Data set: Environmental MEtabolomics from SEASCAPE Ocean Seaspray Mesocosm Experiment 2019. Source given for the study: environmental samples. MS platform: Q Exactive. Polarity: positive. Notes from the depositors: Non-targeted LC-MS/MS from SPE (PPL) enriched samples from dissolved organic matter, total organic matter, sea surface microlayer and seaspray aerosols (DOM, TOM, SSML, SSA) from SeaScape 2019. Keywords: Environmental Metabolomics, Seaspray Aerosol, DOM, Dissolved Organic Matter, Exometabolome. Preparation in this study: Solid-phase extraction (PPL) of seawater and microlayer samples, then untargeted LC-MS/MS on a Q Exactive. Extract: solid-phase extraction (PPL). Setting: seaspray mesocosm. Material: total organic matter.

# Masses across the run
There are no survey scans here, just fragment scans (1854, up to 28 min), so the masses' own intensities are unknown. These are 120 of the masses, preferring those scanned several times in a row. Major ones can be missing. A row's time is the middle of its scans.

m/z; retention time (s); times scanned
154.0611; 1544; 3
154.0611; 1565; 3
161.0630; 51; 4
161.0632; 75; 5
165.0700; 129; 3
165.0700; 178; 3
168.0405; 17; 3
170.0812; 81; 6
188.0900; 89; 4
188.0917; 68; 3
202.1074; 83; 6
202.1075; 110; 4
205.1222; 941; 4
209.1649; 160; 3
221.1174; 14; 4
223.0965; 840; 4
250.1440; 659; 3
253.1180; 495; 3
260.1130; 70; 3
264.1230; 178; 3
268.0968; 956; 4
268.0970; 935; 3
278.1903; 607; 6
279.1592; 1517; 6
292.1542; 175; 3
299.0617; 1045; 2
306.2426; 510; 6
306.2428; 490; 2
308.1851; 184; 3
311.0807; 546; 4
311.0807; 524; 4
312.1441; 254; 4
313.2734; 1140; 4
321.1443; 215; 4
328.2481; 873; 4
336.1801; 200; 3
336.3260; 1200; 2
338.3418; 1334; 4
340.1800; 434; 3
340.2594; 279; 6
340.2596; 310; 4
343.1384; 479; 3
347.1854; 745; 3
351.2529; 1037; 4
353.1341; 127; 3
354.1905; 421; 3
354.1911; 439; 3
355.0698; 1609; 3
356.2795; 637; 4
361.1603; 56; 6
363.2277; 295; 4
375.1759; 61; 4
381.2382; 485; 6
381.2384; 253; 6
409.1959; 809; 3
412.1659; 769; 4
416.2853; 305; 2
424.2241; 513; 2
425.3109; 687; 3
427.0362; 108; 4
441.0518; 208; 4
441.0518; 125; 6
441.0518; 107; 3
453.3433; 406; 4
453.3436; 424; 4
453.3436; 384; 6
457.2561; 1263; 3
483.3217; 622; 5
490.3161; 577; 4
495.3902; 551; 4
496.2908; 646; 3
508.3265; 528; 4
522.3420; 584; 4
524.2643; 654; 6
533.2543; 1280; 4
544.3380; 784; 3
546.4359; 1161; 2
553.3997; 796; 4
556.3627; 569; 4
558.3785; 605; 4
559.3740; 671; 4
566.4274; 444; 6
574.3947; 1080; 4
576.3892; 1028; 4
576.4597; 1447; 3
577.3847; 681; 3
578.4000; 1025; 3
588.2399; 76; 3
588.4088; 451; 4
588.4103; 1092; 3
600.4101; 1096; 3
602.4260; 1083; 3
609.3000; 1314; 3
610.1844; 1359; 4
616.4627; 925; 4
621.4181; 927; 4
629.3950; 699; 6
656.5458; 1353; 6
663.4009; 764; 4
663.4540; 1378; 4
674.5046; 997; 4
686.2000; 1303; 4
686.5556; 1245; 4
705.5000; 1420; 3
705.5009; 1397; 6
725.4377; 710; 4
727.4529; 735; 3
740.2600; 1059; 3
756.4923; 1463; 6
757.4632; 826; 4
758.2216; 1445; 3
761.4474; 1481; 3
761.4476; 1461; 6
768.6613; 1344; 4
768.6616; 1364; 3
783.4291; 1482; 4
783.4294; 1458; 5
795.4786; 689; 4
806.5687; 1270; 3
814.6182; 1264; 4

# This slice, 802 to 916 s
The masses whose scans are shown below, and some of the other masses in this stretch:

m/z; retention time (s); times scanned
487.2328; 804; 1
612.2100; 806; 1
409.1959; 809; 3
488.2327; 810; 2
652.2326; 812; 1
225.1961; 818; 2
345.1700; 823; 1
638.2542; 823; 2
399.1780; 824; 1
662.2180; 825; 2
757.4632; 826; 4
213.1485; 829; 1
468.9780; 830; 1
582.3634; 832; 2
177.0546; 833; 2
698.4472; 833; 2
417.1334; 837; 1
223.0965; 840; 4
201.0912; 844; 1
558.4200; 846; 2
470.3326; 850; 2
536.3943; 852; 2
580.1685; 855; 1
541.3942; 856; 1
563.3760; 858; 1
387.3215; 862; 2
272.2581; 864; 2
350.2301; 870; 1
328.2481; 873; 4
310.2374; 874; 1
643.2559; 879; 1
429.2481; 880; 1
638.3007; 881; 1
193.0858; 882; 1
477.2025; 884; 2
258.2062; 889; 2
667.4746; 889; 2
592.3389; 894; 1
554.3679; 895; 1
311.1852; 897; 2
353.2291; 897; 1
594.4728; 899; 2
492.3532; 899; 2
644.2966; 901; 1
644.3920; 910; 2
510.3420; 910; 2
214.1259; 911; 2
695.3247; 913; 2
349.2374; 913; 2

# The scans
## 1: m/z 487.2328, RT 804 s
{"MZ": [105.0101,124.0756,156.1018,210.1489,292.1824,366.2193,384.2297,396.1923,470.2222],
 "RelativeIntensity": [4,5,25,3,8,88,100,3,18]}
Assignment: By mass alone: 156.1018 C8H14NO2+, 124.0756 C7H10NO+.

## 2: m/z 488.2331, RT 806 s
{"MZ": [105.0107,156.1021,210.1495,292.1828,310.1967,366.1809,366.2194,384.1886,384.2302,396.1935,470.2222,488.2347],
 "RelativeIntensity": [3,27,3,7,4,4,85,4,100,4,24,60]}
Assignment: Mass differences fit H2O to 470.2222. By mass alone: 156.1021 C8H14NO2+.

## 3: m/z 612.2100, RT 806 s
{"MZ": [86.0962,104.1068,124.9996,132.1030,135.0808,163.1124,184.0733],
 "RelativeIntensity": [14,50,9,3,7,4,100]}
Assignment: By mass alone: 135.0808 C9H11O+, 104.1068 C5H14NO+, 86.0962 C5H12N+. Commonly read as 104.1068 (choline), though other structures fit.

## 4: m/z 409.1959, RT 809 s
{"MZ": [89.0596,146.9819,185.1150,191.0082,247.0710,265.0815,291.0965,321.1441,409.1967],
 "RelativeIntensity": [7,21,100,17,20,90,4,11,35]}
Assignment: [M+Na]+ of C16H35O8P; best candidate, uncertain: bis[2-(2-butoxyethoxy)ethyl] hydrogen phosphate, CCCCOCCOCCOP(=O)(O)OCCOCCOCCCC. (p = 0.69).
Peaks:
m/z 409.1967 C16H35NaO8P+ (precursor)
m/z 321.1441 C12H27NaO6P+ loss of C4H8O2
m/z 265.0815 C8H19NaO6P+
m/z 247.0710 C8H17NaO5P+
m/z 191.0082 C4H9NaO5P+
m/z 185.1150 C8H18NaO3+
m/z 146.9819 C2H5NaO4P+
m/z 89.0596 C4H9O2+
Chance of each structure for C16H35O8P [M+Na]+:
bis[2-(2-butoxyethoxy)ethyl] hydrogen phosphate, CCCCOCCOCCOP(=O)(O)OCCOCCOCCCC 0.69
none of these 0.31

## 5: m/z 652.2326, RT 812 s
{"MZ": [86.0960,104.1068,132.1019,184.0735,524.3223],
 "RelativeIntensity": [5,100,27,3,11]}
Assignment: By mass alone: 132.1019 C6H14NO2+, 104.1068 C5H14NO+, 86.0960 C5H12N+. Commonly read as 104.1068 (choline), though other structures fit.

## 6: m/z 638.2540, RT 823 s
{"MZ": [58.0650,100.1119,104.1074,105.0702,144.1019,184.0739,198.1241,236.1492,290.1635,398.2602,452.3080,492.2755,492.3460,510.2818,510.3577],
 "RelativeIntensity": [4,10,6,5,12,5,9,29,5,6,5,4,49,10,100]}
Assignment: By mass alone: 144.1019 C7H14NO2+, 104.1074 C5H14NO+, 100.1119 C6H14N+.

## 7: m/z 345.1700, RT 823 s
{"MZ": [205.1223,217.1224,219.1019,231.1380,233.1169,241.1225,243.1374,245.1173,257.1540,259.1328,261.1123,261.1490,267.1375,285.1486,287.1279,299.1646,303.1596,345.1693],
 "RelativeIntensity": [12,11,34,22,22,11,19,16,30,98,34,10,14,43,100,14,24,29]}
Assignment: Composition C20H25O5+; not identified further. (p = 1.00).
Peaks:
m/z 345.1693 C20H25O5+ (precursor)
m/z 303.1596 C18H23O4+ loss of C2H2O
m/z 299.1646 C19H23O3+ loss of CH2O2
m/z 287.1279 C17H19O4+ loss of C3H6O
m/z 285.1486 C18H21O3+ loss of C2H4O2
m/z 267.1375 C18H19O2+ loss of C2H6O3
m/z 261.1490 C16H21O3+ loss of C4H4O2
m/z 261.1123 C15H17O4+ loss of C5H8O
m/z 259.1328 C16H19O3+ loss of C4H6O2
m/z 257.1540 C17H21O2+ loss of C3H4O3
m/z 245.1173 C15H17O3+
m/z 243.1374 C16H19O2+
m/z 241.1225 C16H17O2+
m/z 233.1169 C14H17O3+
m/z 231.1380 C15H19O2+
m/z 219.1019 C13H15O3+
m/z 217.1224 C14H17O2+
m/z 205.1223 C13H17O2+

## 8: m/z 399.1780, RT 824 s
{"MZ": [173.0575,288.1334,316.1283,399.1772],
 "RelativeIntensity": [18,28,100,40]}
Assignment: Ion formula probably C21H28NaO6+. (p = 0.68).
Peaks:
m/z 399.1772 C21H28NaO6+ (precursor)
m/z 316.1283 C16H21NaO5+•
m/z 288.1334 C15H21NaO4+•
m/z 173.0575 C9H10NaO2+

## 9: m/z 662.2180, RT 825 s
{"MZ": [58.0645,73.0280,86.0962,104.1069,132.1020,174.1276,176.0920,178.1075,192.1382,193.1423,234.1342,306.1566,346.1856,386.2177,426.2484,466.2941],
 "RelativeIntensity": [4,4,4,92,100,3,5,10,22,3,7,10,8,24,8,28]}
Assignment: By mass alone: 132.1020 C6H14NO2+, 104.1069 C5H14NO+. Commonly read as 104.1069 (choline), though other structures fit.

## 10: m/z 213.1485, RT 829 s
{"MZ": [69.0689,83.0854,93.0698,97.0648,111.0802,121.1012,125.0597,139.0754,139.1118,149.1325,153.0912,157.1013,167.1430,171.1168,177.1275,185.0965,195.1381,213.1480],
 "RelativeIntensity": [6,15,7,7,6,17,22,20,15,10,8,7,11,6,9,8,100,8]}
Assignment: Likely formula C12H20O3 ([M+H]+, ion C12H21O3+). (p = 0.94).
Peaks:
m/z 213.1480 C12H21O3+ (precursor)
m/z 195.1381 C12H19O2+ loss of H2O
m/z 177.1275 C12H17O+ loss of 2 H2O
m/z 167.1430 C11H19O+ loss of CH2O2
m/z 153.0912 C9H13O2+ loss of C3H8O
m/z 149.1325 C11H17+ loss of CH2O2 + H2O
m/z 139.1118 C9H15O+ loss of C3H6O2
m/z 139.0754 C8H11O2+ loss of C4H10O
m/z 125.0597 C7H9O2+ loss of C5H12O
m/z 121.1012 C9H13+ loss of C3H8O3
m/z 111.0802 C7H11O+
m/z 97.0648 C6H9O+
m/z 93.0698 C7H9+
m/z 83.0854 C6H11+
m/z 69.0689 C5H9+

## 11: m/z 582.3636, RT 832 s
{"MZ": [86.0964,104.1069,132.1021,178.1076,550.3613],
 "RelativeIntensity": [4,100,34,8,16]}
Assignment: Ion formula probably C31H52NO9+.
Peaks:
m/z 178.1076 C7H16NO4+
m/z 132.1021 C6H14NO2+
m/z 104.1069 C5H14NO+
m/z 86.0964 C5H12N+

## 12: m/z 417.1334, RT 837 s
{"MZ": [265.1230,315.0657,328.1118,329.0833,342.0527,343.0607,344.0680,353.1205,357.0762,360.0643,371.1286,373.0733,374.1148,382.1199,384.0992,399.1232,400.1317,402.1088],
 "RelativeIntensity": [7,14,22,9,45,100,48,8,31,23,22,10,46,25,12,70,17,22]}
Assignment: Candidate ion formulas, none certain: C20H26NaO6S+, score 0.20. Mass differences fit H2O to 399.1232, CH2O2 to 371.1286.

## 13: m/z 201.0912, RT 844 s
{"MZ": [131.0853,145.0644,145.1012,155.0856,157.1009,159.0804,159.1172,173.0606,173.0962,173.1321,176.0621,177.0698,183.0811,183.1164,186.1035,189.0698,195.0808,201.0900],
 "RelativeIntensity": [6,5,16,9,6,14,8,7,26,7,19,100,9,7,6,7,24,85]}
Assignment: Ion formula probably C13H13O2+. The call may need more than this one scan.

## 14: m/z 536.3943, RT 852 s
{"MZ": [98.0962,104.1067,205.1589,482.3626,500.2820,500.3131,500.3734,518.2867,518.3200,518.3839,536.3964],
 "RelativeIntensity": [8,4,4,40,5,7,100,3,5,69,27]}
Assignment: Composition C31H54NO6+; not identified further. (p = 0.99).
Peaks:
m/z 536.3964 C31H54NO6+ (precursor)
m/z 518.3839 C31H52NO5+ loss of H2O
m/z 500.3734 C31H50NO4+ loss of 2 H2O
m/z 482.3626 C31H48NO3+ loss of 3 H2O
m/z 205.1589 C14H21O+
m/z 104.1067 C5H14NO+
m/z 98.0962 C6H12N+

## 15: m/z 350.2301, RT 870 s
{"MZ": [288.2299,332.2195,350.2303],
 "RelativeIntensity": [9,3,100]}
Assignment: Likely formula C18H33NO4 ([M+Na]+, ion C18H33NNaO4+). (p = 0.99).
Peaks:
m/z 350.2303 C18H33NNaO4+ (precursor)
m/z 332.2195 C18H31NNaO3+ loss of H2O
m/z 288.2299 C17H31NNaO+ loss of CH2O3

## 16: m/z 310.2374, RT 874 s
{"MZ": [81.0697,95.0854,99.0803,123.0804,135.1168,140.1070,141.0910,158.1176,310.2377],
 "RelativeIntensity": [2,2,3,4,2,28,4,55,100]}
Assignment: Composition C18H32NO3+; not identified further. (p = 0.99).
Peaks:
m/z 310.2377 C18H32NO3+ (precursor)
m/z 158.1176 C8H16NO2+
m/z 141.0910 C8H13O2+
m/z 140.1070 C8H14NO+
m/z 123.0804 C8H11O+
m/z 99.0803 C6H11O+
m/z 95.0854 C7H11+
m/z 81.0697 C6H9+

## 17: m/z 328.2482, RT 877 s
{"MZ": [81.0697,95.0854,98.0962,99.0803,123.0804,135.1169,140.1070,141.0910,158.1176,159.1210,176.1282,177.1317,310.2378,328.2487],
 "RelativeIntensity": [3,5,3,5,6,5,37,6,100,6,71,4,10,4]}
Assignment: Elutes with scan 15, and together they fit one molecule, C18H33NO4, as [M+Na]+ there and [M+H]+ here. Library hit: CC(C)CC1NC(=O)CCCCCCCC(C)OC(=O)CC1O; C18H33NO4; [M+H]+.
Peaks:
m/z 328.2487 C18H34NO4+ (precursor)
m/z 310.2378 C18H32NO3+ loss of H2O
m/z 176.1282 C8H18NO3+
m/z 158.1176 C8H16NO2+
m/z 140.1070 C8H14NO+
m/z 135.1169 C10H15+
m/z 123.0804 C8H11O+

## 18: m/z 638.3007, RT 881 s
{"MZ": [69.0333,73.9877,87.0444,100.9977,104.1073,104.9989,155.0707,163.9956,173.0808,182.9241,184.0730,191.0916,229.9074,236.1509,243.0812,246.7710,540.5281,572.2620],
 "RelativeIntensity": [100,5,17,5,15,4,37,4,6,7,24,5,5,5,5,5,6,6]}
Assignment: [M+NH4]+ of C28H44O15, probably CC(O)CC(=O)OC(C)CC(=O)OC(C)CC(=O)OC(C)CC(=O)OC(C)CC(=O)OC(C)CC(=O)OC(C)CC(=O)O. (p = 0.74). Likely class: Carboxylic acids and derivatives.
Peaks:
m/z 243.0812 C18H11O+
m/z 191.0916 C8H15O5+
m/z 173.0808 C8H13O4+
m/z 155.0707 C8H11O3+
m/z 87.0444 C4H7O2+
m/z 69.0333 C4H5O+
Chance of each structure for C28H44O15 [M+NH4]+:
CC(O)CC(=O)OC(C)CC(=O)OC(C)CC(=O)OC(C)CC(=O)OC(C)CC(=O)OC(C)CC(=O)OC(C)CC(=O)O 0.74
none of these 0.26

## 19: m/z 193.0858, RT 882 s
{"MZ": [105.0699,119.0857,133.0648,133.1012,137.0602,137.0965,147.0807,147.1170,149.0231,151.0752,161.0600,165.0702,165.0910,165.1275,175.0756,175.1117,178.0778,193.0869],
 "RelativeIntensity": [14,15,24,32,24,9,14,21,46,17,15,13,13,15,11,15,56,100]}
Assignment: Composition C11H13O3+; not identified further. (p = 0.98).
Peaks:
m/z 193.0869 C11H13O3+ (precursor)
m/z 175.0756 C11H11O2+ loss of H2O
m/z 165.0910 C10H13O2+ loss of CO
m/z 161.0600 C10H9O2+ loss of CH4O
m/z 151.0752 C9H11O2+ loss of C2H2O
m/z 149.0231 C8H5O3+ loss of C3H8
m/z 147.0807 C10H11O+ loss of CH2O2
m/z 137.0965 C9H13O+ loss of C2O2
m/z 137.0602 C8H9O2+ loss of C3H4O
m/z 133.0648 C9H9O+ loss of C2H4O2
m/z 119.0857 C9H11+ loss of C2H2O3
m/z 105.0699 C8H9+ loss of C3H4O3

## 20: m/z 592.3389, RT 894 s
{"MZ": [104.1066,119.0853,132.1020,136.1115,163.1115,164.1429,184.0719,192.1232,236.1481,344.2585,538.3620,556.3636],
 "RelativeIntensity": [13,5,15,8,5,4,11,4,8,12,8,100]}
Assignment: By mass alone: 132.1020 C6H14NO2+, 119.0853 C9H11+, 104.1066 C5H14NO+.

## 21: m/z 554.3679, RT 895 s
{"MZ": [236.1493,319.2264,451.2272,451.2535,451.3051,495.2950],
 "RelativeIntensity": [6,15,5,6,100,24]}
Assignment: Candidate ion formulas, none certain: C30H52NO8+, score 0.40. Mass differences fit C3H9N to 495.2950.

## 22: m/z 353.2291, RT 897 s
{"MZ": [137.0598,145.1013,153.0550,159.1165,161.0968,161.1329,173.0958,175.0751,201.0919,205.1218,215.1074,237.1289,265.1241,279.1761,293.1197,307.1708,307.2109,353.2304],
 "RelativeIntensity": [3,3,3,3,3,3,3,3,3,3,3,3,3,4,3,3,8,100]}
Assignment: By mass alone: 159.1165 C12H15+, 153.0550 C8H9O3+, 145.1013 C11H13+, 137.0598 C8H9O2+.

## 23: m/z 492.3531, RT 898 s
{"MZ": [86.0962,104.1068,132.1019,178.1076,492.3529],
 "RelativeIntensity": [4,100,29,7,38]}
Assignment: Ion formula probably C25H50NO8+. (p = 0.57).
Peaks:
m/z 492.3529 C25H50NO8+ (precursor)
m/z 178.1076 C7H16NO4+
m/z 132.1019 C6H14NO2+
m/z 104.1068 C5H14NO+
m/z 86.0962 C5H12N+

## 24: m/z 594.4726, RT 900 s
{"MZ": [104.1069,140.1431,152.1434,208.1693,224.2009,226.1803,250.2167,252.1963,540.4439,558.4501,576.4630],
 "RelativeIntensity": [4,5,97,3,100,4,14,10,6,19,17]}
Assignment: Composition C35H64NO6+; not identified further. (p = 0.99).
Peaks:
m/z 576.4630 C35H62NO5+ loss of H2O
m/z 558.4501 C35H60NO4+ loss of 2 H2O
m/z 252.1963 C15H26NO2+
m/z 250.2167 C16H28NO+
m/z 224.2009 C14H26NO+
m/z 152.1434 C10H18N+
m/z 140.1431 C9H18N+
m/z 104.1069 C5H14NO+

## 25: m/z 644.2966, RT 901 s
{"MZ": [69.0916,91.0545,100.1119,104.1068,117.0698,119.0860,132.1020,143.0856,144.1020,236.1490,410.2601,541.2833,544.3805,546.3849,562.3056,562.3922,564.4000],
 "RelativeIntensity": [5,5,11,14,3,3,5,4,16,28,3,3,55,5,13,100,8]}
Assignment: By mass alone: 144.1020 C7H14NO2+, 104.1068 C5H14NO+, 100.1119 C6H14N+.

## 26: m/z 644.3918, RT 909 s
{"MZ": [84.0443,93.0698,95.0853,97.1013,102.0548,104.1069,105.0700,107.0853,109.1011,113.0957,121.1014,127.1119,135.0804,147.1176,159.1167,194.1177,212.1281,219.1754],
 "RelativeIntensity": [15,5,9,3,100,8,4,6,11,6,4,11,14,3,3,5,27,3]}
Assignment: By mass alone: 135.0804 C9H11O+, 127.1119 C8H15O+, 113.0957 C7H13O+, 109.1011 C8H13+, 107.0853 C8H11+, 104.1069 C5H14NO+, 102.0548 C4H8NO2+, 95.0853 C7H11+, 93.0698 C7H9+, 84.0443 C4H6NO+. Commonly read as 84.0443 (glutamate or glutamine fragment), though other structures fit.

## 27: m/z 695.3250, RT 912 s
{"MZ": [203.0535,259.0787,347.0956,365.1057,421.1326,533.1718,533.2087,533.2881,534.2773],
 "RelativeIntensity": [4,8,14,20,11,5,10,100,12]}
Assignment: Ion formula probably C33H52NaO14+. (p = 0.51).
Peaks:
m/z 421.1326 C15H26NaO12+
m/z 365.1057 C12H22NaO11+
m/z 347.0956 C12H20NaO10+
m/z 259.0787 C9H16NaO7+

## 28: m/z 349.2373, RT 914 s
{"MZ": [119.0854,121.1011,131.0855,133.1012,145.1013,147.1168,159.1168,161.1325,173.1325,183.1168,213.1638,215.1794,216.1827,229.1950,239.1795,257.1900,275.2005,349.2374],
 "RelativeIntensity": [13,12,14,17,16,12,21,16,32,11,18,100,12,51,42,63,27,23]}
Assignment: Composition C21H33O4+; not identified further. (p = 1.00).
Peaks:
m/z 349.2374 C21H33O4+ (precursor)
m/z 275.2005 C18H27O2+ loss of C3H6O2
m/z 257.1900 C18H25O+ loss of C3H8O3
m/z 239.1795 C18H23+
m/z 229.1950 C17H25+
m/z 215.1794 C16H23+
m/z 213.1638 C16H21+
m/z 183.1168 C14H15+
m/z 173.1325 C13H17+
m/z 161.1325 C12H17+
m/z 159.1168 C12H15+
m/z 147.1168 C11H15+
m/z 145.1013 C11H13+
m/z 133.1012 C10H13+
m/z 131.0855 C10H11+
m/z 121.1011 C9H13+
m/z 119.0854 C9H11+

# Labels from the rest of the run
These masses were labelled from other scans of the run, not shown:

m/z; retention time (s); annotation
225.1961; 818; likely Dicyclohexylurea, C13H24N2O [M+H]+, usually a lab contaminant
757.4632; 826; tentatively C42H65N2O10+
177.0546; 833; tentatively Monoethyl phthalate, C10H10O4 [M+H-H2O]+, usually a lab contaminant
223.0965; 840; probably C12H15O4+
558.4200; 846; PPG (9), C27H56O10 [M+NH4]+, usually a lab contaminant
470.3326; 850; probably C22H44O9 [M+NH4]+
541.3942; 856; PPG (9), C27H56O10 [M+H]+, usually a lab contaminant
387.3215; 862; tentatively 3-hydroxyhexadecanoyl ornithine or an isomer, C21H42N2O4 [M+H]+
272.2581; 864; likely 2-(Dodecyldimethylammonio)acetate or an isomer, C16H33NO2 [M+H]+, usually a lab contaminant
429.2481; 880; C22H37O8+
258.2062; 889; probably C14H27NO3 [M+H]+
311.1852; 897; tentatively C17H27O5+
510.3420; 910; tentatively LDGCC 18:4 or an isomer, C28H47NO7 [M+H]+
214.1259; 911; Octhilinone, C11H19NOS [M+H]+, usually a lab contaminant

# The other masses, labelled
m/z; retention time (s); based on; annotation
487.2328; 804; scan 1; unassigned
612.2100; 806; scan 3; unassigned
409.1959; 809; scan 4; tentatively bis[2-(2-butoxyethoxy)ethyl] hydrogen phosphate, C16H35O8P [M+Na]+, usually a lab contaminant
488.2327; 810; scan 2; unassigned
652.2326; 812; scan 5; unassigned
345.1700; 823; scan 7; C20H25O5+
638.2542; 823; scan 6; unassigned
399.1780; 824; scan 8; tentatively C21H28NaO6+
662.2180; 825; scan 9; unassigned
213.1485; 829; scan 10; probably C12H20O3 [M+H]+
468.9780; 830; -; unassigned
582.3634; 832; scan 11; tentatively C31H52NO9+
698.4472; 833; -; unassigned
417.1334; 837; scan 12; unassigned
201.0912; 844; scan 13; tentatively C13H13O2+
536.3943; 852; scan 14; C31H54NO6+
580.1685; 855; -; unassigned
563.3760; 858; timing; probably [M+Na]+ of the molecule that gives 541.3942 (PPG (9)), usually a lab contaminant
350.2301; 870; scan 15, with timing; probably [M+Na]+ of the molecule that gives 328.2481 (putatively CC(C)CC1NC(=O)CCCCCCCC(C)OC(=O)CC1O)
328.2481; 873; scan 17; putatively CC(C)CC1NC(=O)CCCCCCCC(C)OC(=O)CC1O, C18H33NO4 [M+H]+
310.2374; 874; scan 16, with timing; probably [M+H-H2O]+ of the molecule that gives 328.2481 (putatively CC(C)CC1NC(=O)CCCCCCCC(C)OC(=O)CC1O)
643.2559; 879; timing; probably [M+Na]+ of the molecule that gives 638.3007 (C28H44O15), usually a lab contaminant
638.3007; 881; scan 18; likely CC(O)CC(=O)OC(C)CC(=O)OC(C)CC(=O)OC(C)CC(=O)OC(C)CC(=O)OC(C)CC(=O)OC(C)CC(=O)O, C28H44O15 [M+NH4]+, usually a lab contaminant
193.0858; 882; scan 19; C11H13O3+
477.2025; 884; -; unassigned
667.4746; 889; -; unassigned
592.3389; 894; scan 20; unassigned
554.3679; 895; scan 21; unassigned
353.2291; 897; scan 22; unassigned
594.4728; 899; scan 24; C35H64NO6+
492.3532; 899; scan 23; tentatively C25H50NO8+
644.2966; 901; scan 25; unassigned
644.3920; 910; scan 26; unassigned
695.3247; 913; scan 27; tentatively C33H52NaO14+
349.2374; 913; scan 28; C21H33O4+

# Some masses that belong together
- At 856 s, 2 masses probably come from one molecule, PPG (9) (C27H56O10), usually a lab contaminant: 541.3942 [M+H]+ and 563.3760 [M+Na]+.
- At 873 s, 3 masses probably come from one molecule, putatively CC(C)CC1NC(=O)CCCCCCCC(C)OC(=O)CC1O (C18H33NO4): 328.2481 [M+H]+, 350.2301 [M+Na]+ and 310.2374 [M+H-H2O]+.
- At 881 s, 2 masses probably come from one molecule, likely CC(O)CC(=O)OC(C)CC(=O)OC(C)CC(=O)OC(C)CC(=O)OC(C)CC(=O)OC(C)CC(=O)OC(C)CC(=O)O (C28H44O15), usually a lab contaminant: 638.3007 [M+NH4]+ and 643.2559 [M+Na]+.